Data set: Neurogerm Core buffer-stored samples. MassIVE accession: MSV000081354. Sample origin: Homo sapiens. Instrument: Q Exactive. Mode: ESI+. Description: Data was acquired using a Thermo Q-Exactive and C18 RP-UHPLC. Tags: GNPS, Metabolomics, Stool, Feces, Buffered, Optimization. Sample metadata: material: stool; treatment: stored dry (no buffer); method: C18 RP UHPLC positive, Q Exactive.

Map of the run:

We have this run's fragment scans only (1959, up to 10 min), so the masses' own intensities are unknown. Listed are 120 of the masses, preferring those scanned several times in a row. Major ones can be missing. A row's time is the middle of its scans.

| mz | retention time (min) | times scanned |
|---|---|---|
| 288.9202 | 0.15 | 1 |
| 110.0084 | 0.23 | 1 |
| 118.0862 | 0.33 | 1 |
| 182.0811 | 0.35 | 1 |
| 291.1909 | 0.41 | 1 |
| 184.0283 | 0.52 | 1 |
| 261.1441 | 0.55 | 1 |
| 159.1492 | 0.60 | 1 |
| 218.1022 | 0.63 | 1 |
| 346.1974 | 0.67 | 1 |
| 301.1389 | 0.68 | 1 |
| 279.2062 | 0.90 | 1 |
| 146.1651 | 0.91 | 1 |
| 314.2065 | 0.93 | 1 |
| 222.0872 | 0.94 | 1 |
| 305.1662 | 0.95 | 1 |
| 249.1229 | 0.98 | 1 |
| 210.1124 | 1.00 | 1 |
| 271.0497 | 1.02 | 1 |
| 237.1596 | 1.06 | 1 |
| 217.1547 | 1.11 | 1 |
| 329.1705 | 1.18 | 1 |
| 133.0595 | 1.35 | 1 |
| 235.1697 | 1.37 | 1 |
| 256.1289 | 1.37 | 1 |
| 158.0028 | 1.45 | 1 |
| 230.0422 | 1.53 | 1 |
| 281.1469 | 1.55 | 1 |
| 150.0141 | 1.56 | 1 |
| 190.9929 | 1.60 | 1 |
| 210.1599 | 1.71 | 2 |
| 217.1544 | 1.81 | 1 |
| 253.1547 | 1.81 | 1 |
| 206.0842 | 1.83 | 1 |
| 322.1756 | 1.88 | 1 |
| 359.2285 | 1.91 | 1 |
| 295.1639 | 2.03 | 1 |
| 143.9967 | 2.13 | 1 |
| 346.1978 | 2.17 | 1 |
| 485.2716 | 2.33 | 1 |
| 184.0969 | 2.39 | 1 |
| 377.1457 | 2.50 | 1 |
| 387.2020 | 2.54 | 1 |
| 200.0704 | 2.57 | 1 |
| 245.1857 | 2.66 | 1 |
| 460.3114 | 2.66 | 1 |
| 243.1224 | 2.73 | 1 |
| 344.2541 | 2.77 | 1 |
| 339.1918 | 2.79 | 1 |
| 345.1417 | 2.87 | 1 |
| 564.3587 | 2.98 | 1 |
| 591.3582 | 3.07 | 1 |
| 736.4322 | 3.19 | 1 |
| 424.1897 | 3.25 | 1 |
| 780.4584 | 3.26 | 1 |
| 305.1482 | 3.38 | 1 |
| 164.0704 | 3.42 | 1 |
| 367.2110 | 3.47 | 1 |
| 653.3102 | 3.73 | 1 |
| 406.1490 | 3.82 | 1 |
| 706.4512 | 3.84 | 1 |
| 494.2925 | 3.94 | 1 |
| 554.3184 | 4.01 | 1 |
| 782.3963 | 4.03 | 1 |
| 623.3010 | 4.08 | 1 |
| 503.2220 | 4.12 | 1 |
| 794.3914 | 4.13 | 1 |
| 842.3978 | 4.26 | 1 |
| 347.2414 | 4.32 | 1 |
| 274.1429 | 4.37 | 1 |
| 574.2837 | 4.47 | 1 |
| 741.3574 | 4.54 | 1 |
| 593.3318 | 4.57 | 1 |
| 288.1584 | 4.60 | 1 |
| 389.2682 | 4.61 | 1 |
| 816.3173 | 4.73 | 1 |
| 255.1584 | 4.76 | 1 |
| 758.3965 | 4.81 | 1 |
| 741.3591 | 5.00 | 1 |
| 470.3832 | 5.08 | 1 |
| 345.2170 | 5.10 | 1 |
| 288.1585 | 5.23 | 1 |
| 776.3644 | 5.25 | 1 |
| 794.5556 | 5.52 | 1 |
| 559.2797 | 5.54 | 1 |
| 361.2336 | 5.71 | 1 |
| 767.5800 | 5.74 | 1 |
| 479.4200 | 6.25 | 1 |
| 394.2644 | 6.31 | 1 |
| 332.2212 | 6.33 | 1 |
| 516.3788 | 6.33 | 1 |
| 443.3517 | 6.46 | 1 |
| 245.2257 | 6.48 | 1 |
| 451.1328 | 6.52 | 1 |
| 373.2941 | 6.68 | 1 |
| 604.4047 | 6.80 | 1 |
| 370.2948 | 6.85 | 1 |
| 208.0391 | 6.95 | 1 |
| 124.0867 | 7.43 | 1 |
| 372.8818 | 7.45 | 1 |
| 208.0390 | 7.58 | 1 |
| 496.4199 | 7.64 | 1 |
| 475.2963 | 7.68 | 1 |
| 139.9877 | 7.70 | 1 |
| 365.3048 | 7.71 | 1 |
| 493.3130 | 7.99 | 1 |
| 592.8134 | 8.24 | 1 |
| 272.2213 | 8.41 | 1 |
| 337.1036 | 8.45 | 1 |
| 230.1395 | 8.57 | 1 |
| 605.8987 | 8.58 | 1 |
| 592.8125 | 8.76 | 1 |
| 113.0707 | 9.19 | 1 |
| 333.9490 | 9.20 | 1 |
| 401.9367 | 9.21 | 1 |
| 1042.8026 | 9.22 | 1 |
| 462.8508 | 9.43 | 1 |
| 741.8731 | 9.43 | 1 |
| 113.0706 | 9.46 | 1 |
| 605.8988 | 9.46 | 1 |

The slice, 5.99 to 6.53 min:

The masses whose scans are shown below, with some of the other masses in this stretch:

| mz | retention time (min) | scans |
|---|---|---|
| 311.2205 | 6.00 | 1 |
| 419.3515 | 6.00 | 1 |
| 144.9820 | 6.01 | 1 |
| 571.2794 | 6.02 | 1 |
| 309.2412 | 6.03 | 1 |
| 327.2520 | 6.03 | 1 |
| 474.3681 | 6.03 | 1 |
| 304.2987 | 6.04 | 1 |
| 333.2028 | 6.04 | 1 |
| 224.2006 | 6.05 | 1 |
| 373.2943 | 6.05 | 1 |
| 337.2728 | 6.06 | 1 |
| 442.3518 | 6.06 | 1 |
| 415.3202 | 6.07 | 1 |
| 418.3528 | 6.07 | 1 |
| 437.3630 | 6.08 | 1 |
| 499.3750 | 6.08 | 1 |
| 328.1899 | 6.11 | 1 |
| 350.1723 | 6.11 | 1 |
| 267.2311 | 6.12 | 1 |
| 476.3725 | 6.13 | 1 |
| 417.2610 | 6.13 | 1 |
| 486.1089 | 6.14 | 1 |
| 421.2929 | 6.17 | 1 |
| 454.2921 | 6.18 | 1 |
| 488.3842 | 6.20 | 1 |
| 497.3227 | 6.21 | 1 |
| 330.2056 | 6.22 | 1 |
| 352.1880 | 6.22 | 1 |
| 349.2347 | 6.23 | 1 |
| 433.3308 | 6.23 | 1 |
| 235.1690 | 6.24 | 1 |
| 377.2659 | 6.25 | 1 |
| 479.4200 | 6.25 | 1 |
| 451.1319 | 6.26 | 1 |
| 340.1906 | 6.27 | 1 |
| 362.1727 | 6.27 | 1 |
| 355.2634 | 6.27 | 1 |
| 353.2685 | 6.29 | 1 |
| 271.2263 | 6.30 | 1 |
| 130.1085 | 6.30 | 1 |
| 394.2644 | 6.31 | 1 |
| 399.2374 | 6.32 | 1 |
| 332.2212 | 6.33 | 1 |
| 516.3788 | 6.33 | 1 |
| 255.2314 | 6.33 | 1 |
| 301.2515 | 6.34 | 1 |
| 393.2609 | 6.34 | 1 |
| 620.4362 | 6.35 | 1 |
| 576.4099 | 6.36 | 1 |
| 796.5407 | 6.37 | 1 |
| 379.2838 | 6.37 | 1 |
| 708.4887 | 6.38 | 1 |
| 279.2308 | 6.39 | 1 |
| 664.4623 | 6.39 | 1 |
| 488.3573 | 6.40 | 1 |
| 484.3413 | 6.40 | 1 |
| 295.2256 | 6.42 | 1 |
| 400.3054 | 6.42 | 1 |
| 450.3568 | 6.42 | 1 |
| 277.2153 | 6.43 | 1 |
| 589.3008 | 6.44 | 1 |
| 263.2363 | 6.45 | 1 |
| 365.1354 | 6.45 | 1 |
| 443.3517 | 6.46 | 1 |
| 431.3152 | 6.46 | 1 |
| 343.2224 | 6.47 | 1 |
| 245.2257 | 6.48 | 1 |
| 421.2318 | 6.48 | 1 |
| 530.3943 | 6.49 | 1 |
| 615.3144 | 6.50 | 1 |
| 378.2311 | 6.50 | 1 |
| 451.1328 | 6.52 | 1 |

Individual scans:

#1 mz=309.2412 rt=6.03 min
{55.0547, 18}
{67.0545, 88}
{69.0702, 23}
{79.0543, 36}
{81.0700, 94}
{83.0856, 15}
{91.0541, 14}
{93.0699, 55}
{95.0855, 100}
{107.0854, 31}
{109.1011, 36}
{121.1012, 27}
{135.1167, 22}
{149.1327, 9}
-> The ion is C19H33O3+.
Chance of each structure for C19H34O4 [M+H-H2O]+:
0.11 Avocadyne Acetate, C#CCCCCCCCCCCCC(O)CC(O)COC(C)=O
0.89 not listed
Annotated peaks:
149.1327: C11H17+
135.1167: C10H15+
121.1012: C9H13+
109.1011: C8H13+
107.0854: C8H11+
95.0855: C7H11+
93.0699: C7H9+
91.0541: C7H7+
83.0856: C6H11+
81.0700: C6H9+
79.0543: C6H7+
69.0702: C5H9+
67.0545: C5H7+
55.0547: C4H7+

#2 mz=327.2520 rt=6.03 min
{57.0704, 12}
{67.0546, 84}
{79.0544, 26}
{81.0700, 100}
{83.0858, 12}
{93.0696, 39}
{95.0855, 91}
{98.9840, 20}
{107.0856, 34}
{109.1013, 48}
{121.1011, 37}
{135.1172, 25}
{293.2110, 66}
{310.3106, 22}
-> C19H35O4+; most likely C19H34O4 as [M+H]+. No structure assigned.
Annotated peaks:
293.2110: C18H29O3+
135.1172: C10H15+
121.1011: C9H13+
109.1013: C8H13+
107.0856: C8H11+
95.0855: C7H11+
93.0696: C7H9+
83.0858: C6H11+
81.0700: C6H9+
79.0544: C6H7+
67.0546: C5H7+
57.0704: C4H9+

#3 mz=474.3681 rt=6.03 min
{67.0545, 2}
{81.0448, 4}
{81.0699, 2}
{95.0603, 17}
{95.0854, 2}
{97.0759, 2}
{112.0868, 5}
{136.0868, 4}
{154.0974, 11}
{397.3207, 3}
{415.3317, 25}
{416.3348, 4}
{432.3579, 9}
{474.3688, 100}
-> Tentative composition C28H48N3O3+.
Annotated peaks:
474.3688: C28H48N3O3+ precursor
432.3579: C26H46N3O2+ (C2H2O lost)
415.3317: C26H43N2O2+ (C2H5NO lost)
397.3207: C26H41N2O+ (C2H7NO2 lost)
154.0974: C7H12N3O+
136.0868: C7H10N3+
112.0868: C5H10N3+
97.0759: C5H9N2+
95.0854: C7H11+
95.0603: C5H7N2+
81.0699: C6H9+
81.0448: C4H5N2+
67.0545: C5H7+

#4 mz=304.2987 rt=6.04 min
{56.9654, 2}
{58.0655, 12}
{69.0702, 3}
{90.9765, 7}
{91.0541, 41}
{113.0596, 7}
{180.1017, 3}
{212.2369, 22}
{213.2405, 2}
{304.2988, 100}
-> Benzododecinium, CCCCCCCCCCCC[N+](C)(C)Cc1ccccc1 or a close isomer (C21H38N, [M]+).
Annotated peaks:
304.2988: C21H38N+ precursor
212.2369: C14H30N+ (C7H8 lost)
91.0541: C7H7+
69.0702: C5H9+
58.0655: C3H8N+

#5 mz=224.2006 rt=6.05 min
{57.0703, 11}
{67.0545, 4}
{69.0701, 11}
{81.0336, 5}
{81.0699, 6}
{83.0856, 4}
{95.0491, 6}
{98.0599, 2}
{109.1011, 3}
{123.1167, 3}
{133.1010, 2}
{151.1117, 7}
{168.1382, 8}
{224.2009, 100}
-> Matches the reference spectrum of Pellitorine. Formula C14H25NO, ion [M+H]+, structure C(C=CC=CC(=O)NCC(C)C)CCCC.
Annotated peaks:
224.2009: C14H26NO+ precursor
168.1382: C10H18NO+ (C4H8 lost)
151.1117: C10H15O+ (C4H11N lost)
123.1167: C9H15+
109.1011: C8H13+
98.0599: C5H8NO+
95.0491: C6H7O+
83.0856: C6H11+
81.0699: C6H9+
81.0336: C5H5O+
69.0701: C5H9+
67.0545: C5H7+
57.0703: C4H9+

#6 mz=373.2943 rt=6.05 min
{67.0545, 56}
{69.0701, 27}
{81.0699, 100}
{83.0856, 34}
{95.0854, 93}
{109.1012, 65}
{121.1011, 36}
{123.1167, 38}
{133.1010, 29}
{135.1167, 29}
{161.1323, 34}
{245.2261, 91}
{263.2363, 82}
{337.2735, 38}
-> A weak lead: MG 18:1;O, C21H40O5, [M+H]+.
Annotated peaks:
337.2735: C21H37O3+ (2 H2O lost)
263.2363: C18H31O+
245.2261: C18H29+
161.1323: C12H17+
135.1167: C10H15+
133.1010: C10H13+
123.1167: C9H15+
121.1011: C9H13+
109.1012: C8H13+
95.0854: C7H11+
83.0856: C6H11+
81.0699: C6H9+
69.0701: C5H9+
67.0545: C5H7+

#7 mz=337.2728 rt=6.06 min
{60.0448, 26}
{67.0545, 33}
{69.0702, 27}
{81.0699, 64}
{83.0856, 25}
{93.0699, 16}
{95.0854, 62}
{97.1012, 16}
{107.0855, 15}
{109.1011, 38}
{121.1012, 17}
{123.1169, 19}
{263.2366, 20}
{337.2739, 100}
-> Elutes with scan 6, and together they fit one molecule, C21H40O5, as [M+H]+ there and [M+H-2H2O]+ here. Without that clue: Probably MG 18:2, C21H38O4, as [M+H-H2O]+.
Annotated peaks:
337.2739: C21H37O3+ precursor
263.2366: C18H31O+ (C3H6O2 lost)
123.1169: C9H15+
121.1012: C9H13+
109.1011: C8H13+
107.0855: C8H11+
97.1012: C7H13+
95.0854: C7H11+
93.0699: C7H9+
83.0856: C6H11+
81.0699: C6H9+
69.0702: C5H9+
67.0545: C5H7+

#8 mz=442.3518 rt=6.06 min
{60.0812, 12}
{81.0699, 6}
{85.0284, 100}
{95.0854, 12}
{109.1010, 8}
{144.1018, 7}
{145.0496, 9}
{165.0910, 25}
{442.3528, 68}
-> Fragments are those of a acylcarnitine. Mass fits CAR 18:1;O, C25H47NO5, as [M+H]+.
Annotated peaks:
442.3528: C25H48NO5+ precursor
165.0910: C10H13O2+
145.0496: C6H9O4+
144.1018: C7H14NO2+
109.1010: C8H13+
95.0854: C7H11+
85.0284: C4H5O2+
81.0699: C6H9+
60.0812: C3H10N+

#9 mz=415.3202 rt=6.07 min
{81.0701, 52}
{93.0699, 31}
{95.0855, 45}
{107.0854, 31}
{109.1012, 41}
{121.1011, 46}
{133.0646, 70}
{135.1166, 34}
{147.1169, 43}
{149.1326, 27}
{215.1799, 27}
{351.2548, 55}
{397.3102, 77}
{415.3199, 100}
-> The ion is C27H43O3+.
Annotated peaks:
415.3199: C27H43O3+ precursor
397.3102: C27H41O2+ (H2O lost)
215.1799: C16H23+
149.1326: C11H17+
147.1169: C11H15+
135.1166: C10H15+
133.0646: C9H9O+
121.1011: C9H13+
109.1012: C8H13+
107.0854: C8H11+
95.0855: C7H11+
93.0699: C7H9+
81.0701: C6H9+

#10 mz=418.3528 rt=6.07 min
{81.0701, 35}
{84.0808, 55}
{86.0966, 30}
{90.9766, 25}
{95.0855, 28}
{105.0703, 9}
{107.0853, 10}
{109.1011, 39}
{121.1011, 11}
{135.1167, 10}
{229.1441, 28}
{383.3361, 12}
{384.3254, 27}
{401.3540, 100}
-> Small ions: 135.1167 C10H15+, 121.1011 C9H13+, 109.1011 C8H13+, 107.0853 C8H11+, 105.0703 C8H9+, 95.0855 C7H11+, 86.0966 C5H12N+, 84.0808 C5H10N+, 81.0701 C6H9+. Possible markers: 86.0966 (leucine or isoleucine immonium), 84.0808 (lysine or pipecolate immonium). No confident formula. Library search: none.

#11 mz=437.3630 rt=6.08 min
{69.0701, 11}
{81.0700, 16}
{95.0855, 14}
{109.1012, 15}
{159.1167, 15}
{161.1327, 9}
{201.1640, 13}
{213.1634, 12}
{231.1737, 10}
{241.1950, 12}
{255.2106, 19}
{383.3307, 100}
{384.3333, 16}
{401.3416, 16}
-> C27H49O4+; most likely C27H48O4 as [M+H]+. No structure assigned.
Annotated peaks:
401.3416: C27H45O2+ (2 H2O lost)
383.3307: C27H43O+ (3 H2O lost)
231.1737: C16H23O+
213.1634: C16H21+
201.1640: C15H21+
161.1327: C12H17+
159.1167: C12H15+
109.1012: C8H13+
95.0855: C7H11+
81.0700: C6H9+
69.0701: C5H9+

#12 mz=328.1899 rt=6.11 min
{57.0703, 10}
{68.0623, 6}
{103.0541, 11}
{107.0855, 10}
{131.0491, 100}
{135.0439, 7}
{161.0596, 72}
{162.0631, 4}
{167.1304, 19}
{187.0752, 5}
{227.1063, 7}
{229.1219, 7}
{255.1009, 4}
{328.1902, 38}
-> The ion is C20H26NO3+. Class: Benzodioxoles.
Annotated peaks:
328.1902: C20H26NO3+ precursor
255.1009: C16H15O3+ (C4H11N lost)
229.1219: C15H17O2+ (C5H9NO lost)
227.1063: C15H15O2+
187.0752: C12H11O2+
161.0596: C10H9O2+
135.0439: C8H7O2+
131.0491: C9H7O+
107.0855: C8H11+
103.0541: C8H7+
57.0703: C4H9+

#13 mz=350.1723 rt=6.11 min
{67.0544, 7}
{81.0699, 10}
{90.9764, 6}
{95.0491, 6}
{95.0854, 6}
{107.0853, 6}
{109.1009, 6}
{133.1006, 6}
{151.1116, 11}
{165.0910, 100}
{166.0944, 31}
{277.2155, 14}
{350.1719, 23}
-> C20H25NNaO3+; most likely C20H25NO3 as [M+Na]+. No structure assigned. This ion alone may not settle the call.
Annotated peaks:
350.1719: C20H25NNaO3+ precursor
165.0910: C10H13O2+
151.1116: C10H15O+
133.1006: C10H13+
109.1009: C8H13+
107.0853: C8H11+
95.0854: C7H11+
95.0491: C6H7O+
81.0699: C6H9+
67.0544: C5H7+

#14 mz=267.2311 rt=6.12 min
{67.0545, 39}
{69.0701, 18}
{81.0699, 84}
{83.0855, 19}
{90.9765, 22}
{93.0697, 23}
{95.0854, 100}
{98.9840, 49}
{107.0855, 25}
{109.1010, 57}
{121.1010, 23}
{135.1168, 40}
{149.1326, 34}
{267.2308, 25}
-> The ion is C17H31O2+.
Annotated peaks:
267.2308: C17H31O2+ precursor
149.1326: C11H17+
135.1168: C10H15+
121.1010: C9H13+
109.1010: C8H13+
107.0855: C8H11+
95.0854: C7H11+
93.0697: C7H9+
83.0855: C6H11+
81.0699: C6H9+
69.0701: C5H9+
67.0545: C5H7+

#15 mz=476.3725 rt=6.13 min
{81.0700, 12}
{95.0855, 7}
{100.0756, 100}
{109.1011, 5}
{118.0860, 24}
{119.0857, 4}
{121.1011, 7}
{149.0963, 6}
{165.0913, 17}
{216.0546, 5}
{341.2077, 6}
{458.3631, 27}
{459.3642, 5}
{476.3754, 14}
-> The ion is C29H50NO4+. Class: Steroids and steroid derivatives.
Annotated peaks:
476.3754: C29H50NO4+ precursor
458.3631: C29H48NO3+ (H2O lost)
165.0913: C10H13O2+
149.0963: C10H13O+
121.1011: C9H13+
119.0857: C9H11+
118.0860: C5H12NO2+
109.1011: C8H13+
100.0756: C5H10NO+
95.0855: C7H11+
81.0700: C6H9+

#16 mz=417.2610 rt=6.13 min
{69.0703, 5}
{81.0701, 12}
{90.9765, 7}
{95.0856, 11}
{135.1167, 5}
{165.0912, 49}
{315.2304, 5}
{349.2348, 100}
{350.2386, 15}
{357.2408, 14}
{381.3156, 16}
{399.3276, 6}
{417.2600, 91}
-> C23H38NaO5+; most likely C23H38O5 as [M+Na]+. No structure assigned.
Annotated peaks:
417.2600: C23H38NaO5+ precursor
357.2408: C21H34NaO3+ (C2H4O2 lost)
349.2348: C19H34NaO4+ (C4H4O lost)
165.0912: C10H13O2+
135.1167: C10H15+
95.0856: C7H11+
81.0701: C6H9+
69.0703: C5H9+

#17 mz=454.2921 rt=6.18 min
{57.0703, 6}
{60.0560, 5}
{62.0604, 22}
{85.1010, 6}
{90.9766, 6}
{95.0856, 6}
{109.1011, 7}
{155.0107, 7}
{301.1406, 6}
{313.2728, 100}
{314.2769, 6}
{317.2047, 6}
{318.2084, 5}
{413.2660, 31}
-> The ion is C21H45NO7P+. Class: Glycerophospholipids.
Annotated peaks:
413.2660: C19H42O7P+ (C2H3N lost)
313.2728: C19H37O3+
301.1406: C11H26O7P+
155.0107: C3H8O5P+
109.1011: C8H13+
95.0856: C7H11+
85.1010: C6H13+
62.0604: C2H8NO+
57.0703: C4H9+

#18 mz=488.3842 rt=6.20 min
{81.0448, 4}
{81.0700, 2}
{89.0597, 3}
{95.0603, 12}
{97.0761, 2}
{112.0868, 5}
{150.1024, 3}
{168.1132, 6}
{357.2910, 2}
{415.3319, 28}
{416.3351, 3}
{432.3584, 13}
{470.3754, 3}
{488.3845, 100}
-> Tentative composition C29H50N3O3+.
Annotated peaks:
488.3845: C29H50N3O3+ precursor
470.3754: C29H48N3O2+ (H2O lost)
432.3584: C26H46N3O2+ (C3H4O lost)
415.3319: C26H43N2O2+ (C3H7NO lost)
357.2910: C23H37N2O+
168.1132: C8H14N3O+
150.1024: C8H12N3+
112.0868: C5H10N3+
97.0761: C5H9N2+
95.0603: C5H7N2+
81.0700: C6H9+
81.0448: C4H5N2+

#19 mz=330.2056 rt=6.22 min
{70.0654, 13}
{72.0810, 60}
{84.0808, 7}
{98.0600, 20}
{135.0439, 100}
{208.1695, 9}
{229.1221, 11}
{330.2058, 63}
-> Tentatively Piperamide-C9:1, O=C(CCCCCCC=Cc1ccc2c(c1)OCO2)N1CCCC1 (C20H27NO3, [M+H]+).
Chance of each structure for C20H27NO3 [M+H]+:
0.67 Piperamide-C9:1, O=C(CCCCCCC=Cc1ccc2c(c1)OCO2)N1CCCC1
0.33 not listed
Annotated peaks:
330.2058: C20H28NO3+ precursor
229.1221: C15H17O2+
208.1695: C13H22NO+
135.0439: C8H7O2+
98.0600: C5H8NO+
84.0808: C5H10N+
72.0810: C4H10N+
70.0654: C4H8N+

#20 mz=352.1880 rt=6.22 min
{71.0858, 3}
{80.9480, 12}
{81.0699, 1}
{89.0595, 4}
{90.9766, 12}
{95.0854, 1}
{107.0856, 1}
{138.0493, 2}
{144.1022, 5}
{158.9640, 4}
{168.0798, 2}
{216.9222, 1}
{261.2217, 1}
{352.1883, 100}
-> Elutes with scan 19, and together they fit one molecule, C20H27NO3, as [M+H]+ there and [M+Na]+ here. The ion is then C20H27NNaO3+.

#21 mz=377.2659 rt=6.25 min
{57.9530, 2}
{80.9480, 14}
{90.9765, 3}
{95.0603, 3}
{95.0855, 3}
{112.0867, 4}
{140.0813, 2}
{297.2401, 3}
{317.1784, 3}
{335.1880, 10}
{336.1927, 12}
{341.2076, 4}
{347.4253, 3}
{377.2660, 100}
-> The ion is C21H38NaO4+. This ion alone may not settle the call.

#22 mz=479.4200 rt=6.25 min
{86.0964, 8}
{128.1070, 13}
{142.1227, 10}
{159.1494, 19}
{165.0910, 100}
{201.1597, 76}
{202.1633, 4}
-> Tentative composition C29H55N2O3+.
Annotated peaks:
201.1597: C10H21N2O2+
165.0910: C10H13O2+
159.1494: C8H19N2O+
142.1227: C8H16NO+
128.1070: C7H14NO+
86.0964: C5H12N+

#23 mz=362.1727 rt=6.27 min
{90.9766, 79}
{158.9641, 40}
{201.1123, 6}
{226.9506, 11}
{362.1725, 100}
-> The ion is C21H25NNaO3+. This ion alone may not settle the call. Some main peaks are unassigned, so the spectrum may be mixed.

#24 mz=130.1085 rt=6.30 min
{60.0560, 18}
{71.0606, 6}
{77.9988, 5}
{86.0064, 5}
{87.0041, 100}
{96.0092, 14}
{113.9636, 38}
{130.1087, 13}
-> C4H12N5+; most likely C4H11N5 as [M+H]+. No structure assigned. Some main peaks are unassigned, so the spectrum may be mixed.

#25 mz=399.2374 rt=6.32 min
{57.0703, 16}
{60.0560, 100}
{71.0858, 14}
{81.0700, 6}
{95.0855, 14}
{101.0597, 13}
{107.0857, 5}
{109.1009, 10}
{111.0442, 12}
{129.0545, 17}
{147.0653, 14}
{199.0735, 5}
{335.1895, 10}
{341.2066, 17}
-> Small ions: 129.0545 C6H9O3+, 111.0442 C6H7O2+, 109.1009 C8H13+, 101.0597 C5H9O2+, 95.0855 C7H11+, 81.0700 C6H9+, 71.0858 C5H11+, 57.0703 C4H9+. No confident formula. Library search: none.

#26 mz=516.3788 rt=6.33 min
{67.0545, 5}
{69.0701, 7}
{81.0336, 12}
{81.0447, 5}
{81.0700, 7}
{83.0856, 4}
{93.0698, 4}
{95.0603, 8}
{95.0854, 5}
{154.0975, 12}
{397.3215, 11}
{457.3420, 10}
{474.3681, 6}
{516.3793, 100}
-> Tentative composition C30H50N3O4+.
Annotated peaks:
516.3793: C30H50N3O4+ precursor
474.3681: C28H48N3O3+ (C2H2O lost)
457.3420: C28H45N2O3+ (C2H5NO lost)
397.3215: C26H41N2O+
154.0975: C7H12N3O+
95.0854: C7H11+
95.0603: C5H7N2+
93.0698: C7H9+
83.0856: C6H11+
81.0700: C6H9+
81.0447: C4H5N2+
81.0336: C5H5O+
69.0701: C5H9+
67.0545: C5H7+

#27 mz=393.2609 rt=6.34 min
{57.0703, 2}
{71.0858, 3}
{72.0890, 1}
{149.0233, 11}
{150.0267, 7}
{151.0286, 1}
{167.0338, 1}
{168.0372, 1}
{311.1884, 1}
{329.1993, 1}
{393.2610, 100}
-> The ion is C21H38NaO5+. This ion alone may not settle the call.

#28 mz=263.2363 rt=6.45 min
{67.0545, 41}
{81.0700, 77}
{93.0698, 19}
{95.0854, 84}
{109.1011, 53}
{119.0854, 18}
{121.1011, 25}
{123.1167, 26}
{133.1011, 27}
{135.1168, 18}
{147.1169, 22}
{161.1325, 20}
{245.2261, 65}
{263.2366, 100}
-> The ion is C18H31O+.
Annotated peaks:
263.2366: C18H31O+ precursor
245.2261: C18H29+ (H2O lost)
161.1325: C12H17+
147.1169: C11H15+
135.1168: C10H15+
133.1011: C10H13+
123.1167: C9H15+
121.1011: C9H13+
119.0854: C9H11+
109.1011: C8H13+
95.0854: C7H11+
93.0698: C7H9+
81.0700: C6H9+
67.0545: C5H7+

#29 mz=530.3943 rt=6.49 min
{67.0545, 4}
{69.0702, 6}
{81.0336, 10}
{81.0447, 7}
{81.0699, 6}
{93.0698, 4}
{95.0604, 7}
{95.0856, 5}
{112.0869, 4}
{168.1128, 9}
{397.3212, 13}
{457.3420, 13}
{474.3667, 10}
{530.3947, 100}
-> Tentative composition C31H52N3O4+.
Annotated peaks:
530.3947: C31H52N3O4+ precursor
474.3667: C28H48N3O3+ (C3H4O lost)
457.3420: C28H45N2O3+ (C3H7NO lost)
397.3212: C26H41N2O+
168.1128: C8H14N3O+
112.0869: C5H10N3+
95.0856: C7H11+
95.0604: C5H7N2+
93.0698: C7H9+
81.0699: C6H9+
81.0447: C4H5N2+
81.0336: C5H5O+
69.0702: C5H9+
67.0545: C5H7+

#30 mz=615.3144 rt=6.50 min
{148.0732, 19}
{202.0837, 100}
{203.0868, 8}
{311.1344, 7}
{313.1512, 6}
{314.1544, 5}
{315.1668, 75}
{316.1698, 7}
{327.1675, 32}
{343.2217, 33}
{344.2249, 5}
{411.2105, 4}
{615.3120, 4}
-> C33H44N4NaO6+; most likely C33H44N4O6 as [M+Na]+. No structure assigned. Class: Tetrapyrroles and derivatives.
Chance of each structure for C33H44N4O6 [M+Na]+:
0.14 C=CC1=C(C)C(Cc2[nH]c(CC3=C(CCC(=O)O)C(C)C(=CC4NC(=O)C(C)C4CC)N3)c(CCC(=O)O)c2C)NC1=O
0.86 not listed
Annotated peaks:
615.3120: C33H44N4NaO6+ precursor
314.1544: C22H20NO+
311.1344: C13H19N4O5+
202.0837: C10H13NNaO2+
148.0732: C7H11NNaO+

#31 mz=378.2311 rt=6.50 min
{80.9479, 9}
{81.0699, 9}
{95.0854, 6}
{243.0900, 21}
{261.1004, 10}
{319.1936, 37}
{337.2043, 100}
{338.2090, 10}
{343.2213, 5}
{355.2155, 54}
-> Small ions: 95.0854 C7H11+, 81.0699 C6H9+. No confident formula. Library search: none.

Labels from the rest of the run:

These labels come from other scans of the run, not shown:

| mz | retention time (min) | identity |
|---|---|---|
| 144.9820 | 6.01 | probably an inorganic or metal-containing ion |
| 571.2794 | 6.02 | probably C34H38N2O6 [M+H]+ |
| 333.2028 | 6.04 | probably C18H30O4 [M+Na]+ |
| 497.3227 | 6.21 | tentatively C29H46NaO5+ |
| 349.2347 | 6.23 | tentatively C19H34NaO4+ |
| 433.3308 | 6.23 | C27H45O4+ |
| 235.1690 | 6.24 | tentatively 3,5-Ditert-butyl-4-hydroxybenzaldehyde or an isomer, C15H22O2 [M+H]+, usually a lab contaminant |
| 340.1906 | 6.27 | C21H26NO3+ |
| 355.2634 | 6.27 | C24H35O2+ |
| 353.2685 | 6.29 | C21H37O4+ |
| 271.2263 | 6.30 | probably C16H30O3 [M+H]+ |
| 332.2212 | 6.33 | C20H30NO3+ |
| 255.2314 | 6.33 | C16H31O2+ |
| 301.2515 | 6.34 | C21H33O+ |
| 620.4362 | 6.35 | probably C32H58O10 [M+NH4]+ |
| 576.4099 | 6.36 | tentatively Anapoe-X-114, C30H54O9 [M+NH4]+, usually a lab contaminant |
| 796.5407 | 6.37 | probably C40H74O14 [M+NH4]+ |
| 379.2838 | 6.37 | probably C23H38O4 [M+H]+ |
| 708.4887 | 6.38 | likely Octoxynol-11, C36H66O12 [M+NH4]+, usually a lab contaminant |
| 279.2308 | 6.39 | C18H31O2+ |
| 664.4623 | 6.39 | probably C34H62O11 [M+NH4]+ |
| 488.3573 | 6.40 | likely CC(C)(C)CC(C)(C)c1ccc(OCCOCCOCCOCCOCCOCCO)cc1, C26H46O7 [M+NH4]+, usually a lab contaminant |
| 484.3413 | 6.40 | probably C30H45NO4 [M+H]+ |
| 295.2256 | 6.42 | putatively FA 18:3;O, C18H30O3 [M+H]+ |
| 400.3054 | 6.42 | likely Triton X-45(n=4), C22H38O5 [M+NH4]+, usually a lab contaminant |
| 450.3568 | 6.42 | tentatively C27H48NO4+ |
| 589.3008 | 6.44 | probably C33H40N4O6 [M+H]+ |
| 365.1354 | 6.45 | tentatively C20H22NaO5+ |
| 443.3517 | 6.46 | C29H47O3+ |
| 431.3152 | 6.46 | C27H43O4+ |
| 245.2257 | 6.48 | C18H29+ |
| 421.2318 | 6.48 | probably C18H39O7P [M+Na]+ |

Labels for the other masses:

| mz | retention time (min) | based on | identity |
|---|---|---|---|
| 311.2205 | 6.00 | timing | probably [M+H]+ of the molecule that gives 333.2028 (C18H30O4) |
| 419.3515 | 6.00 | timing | probably [M+H-H2O]+ of the molecule that gives 437.3630 (C27H48O4) |
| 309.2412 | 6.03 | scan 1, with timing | probably [M+H-H2O]+ of the molecule that gives 327.2520 (C19H34O4) |
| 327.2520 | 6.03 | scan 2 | probably C19H34O4 [M+H]+ |
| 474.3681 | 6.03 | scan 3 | tentatively C28H48N3O3+ |
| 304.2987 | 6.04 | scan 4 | Benzododecinium or an isomer, C21H38N [M]+, usually a lab contaminant |
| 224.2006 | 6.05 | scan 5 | putatively Pellitorine, C14H25NO [M+H]+ |
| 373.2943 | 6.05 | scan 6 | tentatively MG 18:1;O, C21H40O5 [M+H]+ |
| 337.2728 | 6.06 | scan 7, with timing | likely MG 18:2, C21H38O4 [M+H-H2O]+, though it may just be [M+H-2H2O]+ of the molecule that gives 373.2943 (tentatively MG 18:1;O) |
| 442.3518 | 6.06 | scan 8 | CAR 18:1;O, C25H47NO5 [M+H]+ |
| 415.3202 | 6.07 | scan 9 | C27H43O3+ |
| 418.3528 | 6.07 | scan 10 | unlabelled |
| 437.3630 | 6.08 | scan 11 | probably C27H48O4 [M+H]+ |
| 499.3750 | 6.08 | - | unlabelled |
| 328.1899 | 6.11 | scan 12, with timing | probably [M+H]+ of the molecule that gives 350.1723 (C20H25NO3) |
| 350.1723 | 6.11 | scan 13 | probably C20H25NO3 [M+Na]+ |
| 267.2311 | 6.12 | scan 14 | C17H31O2+ |
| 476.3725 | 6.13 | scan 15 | C29H50NO4+ |
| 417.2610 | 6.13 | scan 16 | probably C23H38O5 [M+Na]+ |
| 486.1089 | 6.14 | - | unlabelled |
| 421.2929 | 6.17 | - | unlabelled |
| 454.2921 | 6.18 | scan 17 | C21H45NO7P+ |
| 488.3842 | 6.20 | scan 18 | tentatively C29H50N3O3+ |
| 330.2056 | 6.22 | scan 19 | tentatively Piperamide-C9:1, C20H27NO3 [M+H]+ |
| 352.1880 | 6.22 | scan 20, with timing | probably [M+Na]+ of the molecule that gives 330.2056 (tentatively Piperamide-C9:1) |
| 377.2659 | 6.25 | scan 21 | probably C21H38NaO4+ |
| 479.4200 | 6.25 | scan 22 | tentatively C29H55N2O3+ |
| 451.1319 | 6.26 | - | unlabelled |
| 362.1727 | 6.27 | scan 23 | probably C21H25NNaO3+ (the spectrum may be mixed) |
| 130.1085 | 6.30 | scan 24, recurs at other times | probably C4H11N5 [M+H]+ (the spectrum may be mixed) (perhaps background, or a peak's tail) |
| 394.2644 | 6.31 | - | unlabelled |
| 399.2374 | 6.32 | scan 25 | unlabelled |
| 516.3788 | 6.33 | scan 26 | tentatively C30H50N3O4+ |
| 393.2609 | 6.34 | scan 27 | probably C21H38NaO5+ |
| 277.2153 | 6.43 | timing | probably [M+H-H2O]+ of the molecule that gives 295.2256 (putatively FA 18:3;O) |
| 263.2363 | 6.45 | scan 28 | C18H31O+ |
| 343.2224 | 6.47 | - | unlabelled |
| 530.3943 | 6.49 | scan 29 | tentatively C31H52N3O4+ |
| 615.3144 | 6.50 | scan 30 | probably C33H44N4O6 [M+Na]+ |
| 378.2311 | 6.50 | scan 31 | unlabelled |
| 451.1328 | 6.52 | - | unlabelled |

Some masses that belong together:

- At 6.03 min, 2 masses probably come from one molecule, C19H34O4: 327.2520 [M+H]+ and 309.2412 [M+H-H2O]+.
- At 6.04 min, 2 masses probably come from one molecule, C18H30O4: 333.2028 [M+Na]+ and 311.2205 [M+H]+.
- At 6.08 min, 2 masses probably come from one molecule, C27H48O4: 437.3630 [M+H]+ and 419.3515 [M+H-H2O]+.
- At 6.11 min, 2 masses probably come from one molecule, C20H25NO3: 350.1723 [M+Na]+ and 328.1899 [M+H]+.
- At 6.22 min, 2 masses probably come from one molecule, tentatively Piperamide-C9:1 (C20H27NO3): 330.2056 [M+H]+ and 352.1880 [M+Na]+.
- At 6.42 min, 2 masses probably come from one molecule, putatively FA 18:3;O (C18H30O3): 295.2256 [M+H]+ and 277.2153 [M+H-H2O]+.